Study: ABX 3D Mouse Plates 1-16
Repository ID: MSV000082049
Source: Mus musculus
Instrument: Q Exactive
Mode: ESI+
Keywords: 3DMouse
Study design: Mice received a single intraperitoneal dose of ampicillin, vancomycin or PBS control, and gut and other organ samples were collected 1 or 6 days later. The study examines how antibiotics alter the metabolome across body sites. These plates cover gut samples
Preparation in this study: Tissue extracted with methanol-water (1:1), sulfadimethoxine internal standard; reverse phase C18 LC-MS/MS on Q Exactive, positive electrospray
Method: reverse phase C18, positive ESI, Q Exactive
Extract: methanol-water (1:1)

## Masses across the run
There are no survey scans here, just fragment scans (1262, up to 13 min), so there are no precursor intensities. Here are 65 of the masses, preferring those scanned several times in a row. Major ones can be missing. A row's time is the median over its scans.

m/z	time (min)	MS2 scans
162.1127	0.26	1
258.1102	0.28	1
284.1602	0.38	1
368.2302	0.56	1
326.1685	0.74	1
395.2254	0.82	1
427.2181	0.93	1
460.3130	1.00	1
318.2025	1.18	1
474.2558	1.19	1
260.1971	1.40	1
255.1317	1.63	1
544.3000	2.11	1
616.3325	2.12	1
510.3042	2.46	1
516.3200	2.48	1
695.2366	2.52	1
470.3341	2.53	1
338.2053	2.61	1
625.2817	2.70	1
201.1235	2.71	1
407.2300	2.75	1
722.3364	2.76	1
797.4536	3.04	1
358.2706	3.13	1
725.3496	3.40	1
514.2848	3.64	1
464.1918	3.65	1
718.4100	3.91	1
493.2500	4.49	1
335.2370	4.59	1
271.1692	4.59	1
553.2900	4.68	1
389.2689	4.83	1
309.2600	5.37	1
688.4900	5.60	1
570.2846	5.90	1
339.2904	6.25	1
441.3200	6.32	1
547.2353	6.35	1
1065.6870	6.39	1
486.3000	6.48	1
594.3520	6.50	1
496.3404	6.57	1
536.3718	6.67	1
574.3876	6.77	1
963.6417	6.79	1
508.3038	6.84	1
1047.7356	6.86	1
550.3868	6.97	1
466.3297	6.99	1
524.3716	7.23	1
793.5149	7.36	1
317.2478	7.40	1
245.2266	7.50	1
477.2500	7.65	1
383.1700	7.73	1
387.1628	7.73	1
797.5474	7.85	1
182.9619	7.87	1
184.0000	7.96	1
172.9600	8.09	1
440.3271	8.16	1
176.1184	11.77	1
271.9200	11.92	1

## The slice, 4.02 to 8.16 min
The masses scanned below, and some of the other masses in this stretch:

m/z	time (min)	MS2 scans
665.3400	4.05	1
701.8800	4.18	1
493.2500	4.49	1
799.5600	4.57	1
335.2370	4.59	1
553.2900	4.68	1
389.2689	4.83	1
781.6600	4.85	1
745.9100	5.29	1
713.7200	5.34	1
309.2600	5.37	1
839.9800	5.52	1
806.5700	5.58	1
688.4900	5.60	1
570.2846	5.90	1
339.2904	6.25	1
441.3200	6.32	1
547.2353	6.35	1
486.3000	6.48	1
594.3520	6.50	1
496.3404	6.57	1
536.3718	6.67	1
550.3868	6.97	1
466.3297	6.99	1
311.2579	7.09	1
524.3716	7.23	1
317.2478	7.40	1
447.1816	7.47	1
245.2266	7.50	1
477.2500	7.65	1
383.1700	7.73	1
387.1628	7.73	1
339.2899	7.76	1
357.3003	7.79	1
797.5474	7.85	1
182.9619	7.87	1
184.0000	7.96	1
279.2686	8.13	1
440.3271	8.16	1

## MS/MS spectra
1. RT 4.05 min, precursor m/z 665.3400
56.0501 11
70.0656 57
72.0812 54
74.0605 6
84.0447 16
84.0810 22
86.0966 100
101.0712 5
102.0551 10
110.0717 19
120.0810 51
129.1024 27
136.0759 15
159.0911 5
Low-mass fragments fit 136.0759 C8H10NO+, 120.0810 C8H10N+, 110.0717 C5H8N3+, 102.0551 C4H8NO2+, 101.0712 C4H9N2O+, 86.0966 C5H12N+, 84.0810 C5H10N+, 84.0447 C4H6NO+, 74.0605 C3H8NO+, 72.0812 C4H10N+, 70.0656 C4H8N+, 56.0501 C3H6N+. Often a marker: 136.0759 (tyrosine immonium), 120.0810 (phenylalanine immonium), 110.0717 (histidine immonium); isomers are possible. Candidate ion formulas, none certain: C32H49N4O11+, score 0.09.

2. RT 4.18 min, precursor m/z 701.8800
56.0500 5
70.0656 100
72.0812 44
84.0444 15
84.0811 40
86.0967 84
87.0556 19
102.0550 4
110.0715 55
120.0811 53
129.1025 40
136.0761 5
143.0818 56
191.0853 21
Low-mass fragments fit 143.0818 C6H11N2O2+, 120.0811 C8H10N+, 110.0715 C5H8N3+, 87.0556 C3H7N2O+, 86.0967 C5H12N+, 84.0811 C5H10N+, 84.0444 C4H6NO+, 72.0812 C4H10N+, 70.0656 C4H8N+. Often a marker: 120.0811 (phenylalanine immonium), 110.0715 (histidine immonium), 86.0967 (leucine or isoleucine immonium); isomers are possible.

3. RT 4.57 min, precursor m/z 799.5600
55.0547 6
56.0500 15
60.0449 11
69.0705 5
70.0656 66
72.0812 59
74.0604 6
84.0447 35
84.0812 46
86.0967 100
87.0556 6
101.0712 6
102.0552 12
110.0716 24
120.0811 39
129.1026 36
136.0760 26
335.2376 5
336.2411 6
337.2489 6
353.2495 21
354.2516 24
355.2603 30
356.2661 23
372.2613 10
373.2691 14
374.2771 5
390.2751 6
Low-mass fragments fit 136.0760 C8H10NO+, 120.0811 C8H10N+, 110.0716 C5H8N3+, 102.0552 C4H8NO2+, 101.0712 C4H9N2O+, 87.0556 C3H7N2O+, 86.0967 C5H12N+, 84.0812 C5H10N+, 84.0447 C4H6NO+, 74.0604 C3H8NO+, 72.0812 C4H10N+, 70.0656 C4H8N+, 69.0705 C5H9+, 60.0449 C2H6NO+, 56.0500 C3H6N+, 55.0547 C4H7+. Often a marker: 136.0760 (tyrosine immonium), 120.0811 (phenylalanine immonium), 110.0716 (histidine immonium); isomers are possible.

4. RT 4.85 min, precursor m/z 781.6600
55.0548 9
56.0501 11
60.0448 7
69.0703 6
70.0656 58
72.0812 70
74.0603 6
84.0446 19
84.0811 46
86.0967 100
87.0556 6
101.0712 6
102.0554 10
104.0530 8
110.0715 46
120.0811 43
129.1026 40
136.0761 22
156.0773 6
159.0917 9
Low-mass fragments fit 159.0917 C10H11N2+, 156.0773 C6H10N3O2+, 136.0761 C8H10NO+, 120.0811 C8H10N+, 110.0715 C5H8N3+, 102.0554 C4H8NO2+, 101.0712 C4H9N2O+, 87.0556 C3H7N2O+, 86.0967 C5H12N+, 84.0811 C5H10N+, 84.0446 C4H6NO+, 74.0603 C3H8NO+, 72.0812 C4H10N+, 70.0656 C4H8N+, 69.0703 C5H9+, 60.0448 C2H6NO+, 56.0501 C3H6N+, 55.0548 C4H7+. Often a marker: 136.0761 (tyrosine immonium), 120.0811 (phenylalanine immonium), 110.0715 (histidine immonium); isomers are possible.

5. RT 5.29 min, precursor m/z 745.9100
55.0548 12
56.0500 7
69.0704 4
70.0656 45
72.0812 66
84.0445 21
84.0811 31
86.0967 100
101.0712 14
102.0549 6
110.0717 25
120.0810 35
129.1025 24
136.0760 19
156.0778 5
Low-mass fragments fit 136.0760 C8H10NO+, 120.0810 C8H10N+, 110.0717 C5H8N3+, 102.0549 C4H8NO2+, 101.0712 C4H9N2O+, 86.0967 C5H12N+, 84.0811 C5H10N+, 84.0445 C4H6NO+, 72.0812 C4H10N+, 70.0656 C4H8N+, 56.0500 C3H6N+, 55.0548 C4H7+. Often a marker: 136.0760 (tyrosine immonium), 120.0810 (phenylalanine immonium), 110.0717 (histidine immonium); isomers are possible.

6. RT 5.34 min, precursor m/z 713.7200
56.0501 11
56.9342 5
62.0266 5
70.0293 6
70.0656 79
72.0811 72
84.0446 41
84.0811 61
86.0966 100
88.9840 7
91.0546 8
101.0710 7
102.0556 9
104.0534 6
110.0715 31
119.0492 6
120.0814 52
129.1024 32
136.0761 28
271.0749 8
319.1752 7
Low-mass fragments fit 136.0761 C8H10NO+, 120.0814 C8H10N+, 110.0715 C5H8N3+, 102.0556 C4H8NO2+, 101.0710 C4H9N2O+, 91.0546 C7H7+, 86.0966 C5H12N+, 84.0811 C5H10N+, 84.0446 C4H6NO+, 72.0811 C4H10N+, 70.0656 C4H8N+, 70.0293 C3H4NO+, 56.0501 C3H6N+. Often a marker: 136.0761 (tyrosine immonium), 120.0814 (phenylalanine immonium), 110.0715 (histidine immonium); isomers are possible.

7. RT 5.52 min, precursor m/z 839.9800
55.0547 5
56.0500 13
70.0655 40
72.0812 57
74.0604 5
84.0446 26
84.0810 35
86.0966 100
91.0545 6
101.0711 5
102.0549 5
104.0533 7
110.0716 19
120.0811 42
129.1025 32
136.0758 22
Low-mass fragments fit 136.0758 C8H10NO+, 120.0811 C8H10N+, 110.0716 C5H8N3+, 102.0549 C4H8NO2+, 91.0545 C7H7+, 86.0966 C5H12N+, 84.0810 C5H10N+, 84.0446 C4H6NO+, 74.0604 C3H8NO+, 72.0812 C4H10N+, 70.0655 C4H8N+, 56.0500 C3H6N+. Often a marker: 136.0758 (tyrosine immonium), 120.0811 (phenylalanine immonium), 110.0716 (histidine immonium); isomers are possible.

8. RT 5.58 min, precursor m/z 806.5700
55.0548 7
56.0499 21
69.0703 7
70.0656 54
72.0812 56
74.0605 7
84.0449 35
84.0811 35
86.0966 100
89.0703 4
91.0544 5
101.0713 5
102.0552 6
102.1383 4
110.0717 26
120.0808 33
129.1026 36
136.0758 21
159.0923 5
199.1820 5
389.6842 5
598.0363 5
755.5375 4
Low-mass fragments fit 159.0923 C10H11N2+, 136.0758 C8H10NO+, 120.0808 C8H10N+, 110.0717 C5H8N3+, 102.0552 C4H8NO2+, 101.0713 C4H9N2O+, 91.0544 C7H7+, 86.0966 C5H12N+, 84.0811 C5H10N+, 84.0449 C4H6NO+, 74.0605 C3H8NO+, 72.0812 C4H10N+, 70.0656 C4H8N+, 69.0703 C5H9+, 56.0499 C3H6N+, 55.0548 C4H7+. Often a marker: 136.0758 (tyrosine immonium), 120.0808 (phenylalanine immonium), 110.0717 (histidine immonium); isomers are possible.

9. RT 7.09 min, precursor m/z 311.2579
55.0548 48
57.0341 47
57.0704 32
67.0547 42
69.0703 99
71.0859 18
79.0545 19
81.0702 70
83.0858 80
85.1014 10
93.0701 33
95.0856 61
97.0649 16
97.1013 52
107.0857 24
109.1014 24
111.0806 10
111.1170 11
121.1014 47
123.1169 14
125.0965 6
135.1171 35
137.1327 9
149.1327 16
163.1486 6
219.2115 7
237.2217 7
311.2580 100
Composition C19H35O3+; not identified further. Likely class: Glycerolipids.
Fragment ions:
  55.0548: C4H7+
  57.0341: C3H5O+
  57.0704: C4H9+
  67.0547: C5H7+
  69.0703: C5H9+
  71.0859: C5H11+
  79.0545: C6H7+
  81.0702: C6H9+
  83.0858: C6H11+
  85.1014: C6H13+
  93.0701: C7H9+
  95.0856: C7H11+
  97.0649: C6H9O+
  97.1013: C7H13+
  107.0857: C8H11+
  109.1014: C8H13+
  111.0806: C7H11O+
  111.1170: C8H15+
  121.1014: C9H13+
  123.1169: C9H15+
  125.0965: C8H13O+
  135.1171: C10H15+
  137.1327: C10H17+
  149.1327: C11H17+
  163.1486: C12H19+
  219.2115: C16H27+
  237.2217: C16H29O+
  311.2580: C19H35O3+ precursor

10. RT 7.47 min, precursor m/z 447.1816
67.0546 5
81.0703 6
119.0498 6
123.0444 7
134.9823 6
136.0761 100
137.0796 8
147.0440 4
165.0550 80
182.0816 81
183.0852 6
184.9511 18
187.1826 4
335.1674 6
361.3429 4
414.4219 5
Low-mass fragments fit 136.0761 C8H10NO+, 123.0444 C7H7O2+, 81.0703 C6H9+. Often a marker: 136.0761 (tyrosine immonium); isomers are possible.

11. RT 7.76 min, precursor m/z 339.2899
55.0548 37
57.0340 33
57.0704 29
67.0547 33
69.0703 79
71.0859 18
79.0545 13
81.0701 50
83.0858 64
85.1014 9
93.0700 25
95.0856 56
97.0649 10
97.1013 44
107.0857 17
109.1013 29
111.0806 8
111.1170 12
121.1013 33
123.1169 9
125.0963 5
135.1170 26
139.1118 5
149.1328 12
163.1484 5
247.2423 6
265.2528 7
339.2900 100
Composition C21H39O3+; not identified further. Likely class: Glycerolipids.
Fragment ions:
  55.0548: C4H7+
  57.0340: C3H5O+
  57.0704: C4H9+
  67.0547: C5H7+
  69.0703: C5H9+
  71.0859: C5H11+
  79.0545: C6H7+
  81.0701: C6H9+
  83.0858: C6H11+
  85.1014: C6H13+
  93.0700: C7H9+
  95.0856: C7H11+
  97.0649: C6H9O+
  97.1013: C7H13+
  107.0857: C8H11+
  109.1013: C8H13+
  111.0806: C7H11O+
  111.1170: C8H15+
  121.1013: C9H13+
  123.1169: C9H15+
  125.0963: C8H13O+
  135.1170: C10H15+
  139.1118: C9H15O+
  149.1328: C11H17+
  163.1484: C12H19+
  247.2423: C18H31+
  265.2528: C18H33O+
  339.2900: C21H39O3+ precursor

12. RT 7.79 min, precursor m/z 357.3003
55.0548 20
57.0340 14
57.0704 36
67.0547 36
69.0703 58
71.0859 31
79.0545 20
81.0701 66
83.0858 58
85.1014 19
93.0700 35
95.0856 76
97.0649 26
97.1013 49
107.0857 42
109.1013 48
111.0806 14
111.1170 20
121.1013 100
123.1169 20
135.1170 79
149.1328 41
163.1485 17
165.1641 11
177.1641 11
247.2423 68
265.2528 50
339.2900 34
Tentatively the lipid MG 18:1 (C21H40O4, [M+H]+).
Fragment ions:
  55.0548: C4H7+
  57.0340: C3H5O+
  57.0704: C4H9+
  67.0547: C5H7+
  69.0703: C5H9+
  71.0859: C5H11+
  79.0545: C6H7+
  81.0701: C6H9+
  83.0858: C6H11+
  85.1014: C6H13+
  93.0700: C7H9+
  95.0856: C7H11+
  97.0649: C6H9O+
  97.1013: C7H13+
  107.0857: C8H11+
  109.1013: C8H13+
  111.0806: C7H11O+
  111.1170: C8H15+
  121.1013: C9H13+
  123.1169: C9H15+
  135.1170: C10H15+
  149.1328: C11H17+
  163.1485: C12H19+
  165.1641: C12H21+
  177.1641: C13H21+
  247.2423: C18H31+
  265.2528: C18H33O+
  339.2900: C21H39O3+

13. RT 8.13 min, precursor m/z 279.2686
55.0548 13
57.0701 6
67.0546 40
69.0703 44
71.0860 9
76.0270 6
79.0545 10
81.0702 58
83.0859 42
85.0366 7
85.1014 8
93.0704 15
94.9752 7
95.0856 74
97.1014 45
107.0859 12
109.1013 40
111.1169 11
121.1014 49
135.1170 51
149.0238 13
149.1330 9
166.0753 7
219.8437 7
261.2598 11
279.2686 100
Composition C19H35O+; not identified further.
Fragment ions:
  55.0548: C4H7+
  57.0701: C4H9+
  67.0546: C5H7+
  69.0703: C5H9+
  71.0860: C5H11+
  79.0545: C6H7+
  81.0702: C6H9+
  83.0859: C6H11+
  85.1014: C6H13+
  93.0704: C7H9+
  95.0856: C7H11+
  97.1014: C7H13+
  107.0859: C8H11+
  109.1013: C8H13+
  111.1169: C8H15+
  121.1014: C9H13+
  135.1170: C10H15+
  149.1330: C11H17+
  279.2686: C19H35O+ precursor

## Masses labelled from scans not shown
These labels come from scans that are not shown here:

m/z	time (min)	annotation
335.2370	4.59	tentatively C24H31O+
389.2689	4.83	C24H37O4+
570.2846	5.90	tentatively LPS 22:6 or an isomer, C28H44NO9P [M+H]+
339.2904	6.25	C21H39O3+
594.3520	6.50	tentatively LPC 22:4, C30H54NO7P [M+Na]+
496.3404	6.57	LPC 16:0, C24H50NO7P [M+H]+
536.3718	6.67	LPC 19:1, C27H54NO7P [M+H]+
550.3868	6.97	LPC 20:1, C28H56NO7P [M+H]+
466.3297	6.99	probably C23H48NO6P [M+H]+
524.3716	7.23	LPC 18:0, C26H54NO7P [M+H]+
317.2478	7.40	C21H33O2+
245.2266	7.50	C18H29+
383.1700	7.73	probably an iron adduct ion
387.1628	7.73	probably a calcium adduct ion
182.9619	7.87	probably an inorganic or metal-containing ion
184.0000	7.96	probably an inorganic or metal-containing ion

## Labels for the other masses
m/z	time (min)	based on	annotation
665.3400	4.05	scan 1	no label
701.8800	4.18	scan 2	no label
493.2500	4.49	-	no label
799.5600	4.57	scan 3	no label
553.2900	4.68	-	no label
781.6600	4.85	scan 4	no label
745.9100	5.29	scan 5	no label
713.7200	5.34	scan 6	no label
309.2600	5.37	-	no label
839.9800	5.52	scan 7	no label
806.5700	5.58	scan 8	no label
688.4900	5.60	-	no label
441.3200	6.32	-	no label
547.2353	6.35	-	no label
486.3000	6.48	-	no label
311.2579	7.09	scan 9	C19H35O3+
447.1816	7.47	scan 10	no label
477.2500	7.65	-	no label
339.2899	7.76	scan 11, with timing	probably [M+H-H2O]+ of the molecule that gives 357.3003 (tentatively MG 18:1)
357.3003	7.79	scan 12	tentatively MG 18:1, C21H40O4 [M+H]+
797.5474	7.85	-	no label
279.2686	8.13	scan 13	C19H35O+
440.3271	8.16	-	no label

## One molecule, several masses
- At 7.79 min, 2 masses probably come from one molecule, tentatively MG 18:1 (C21H40O4): 357.3003 [M+H]+ and 339.2899 [M+H-H2O]+.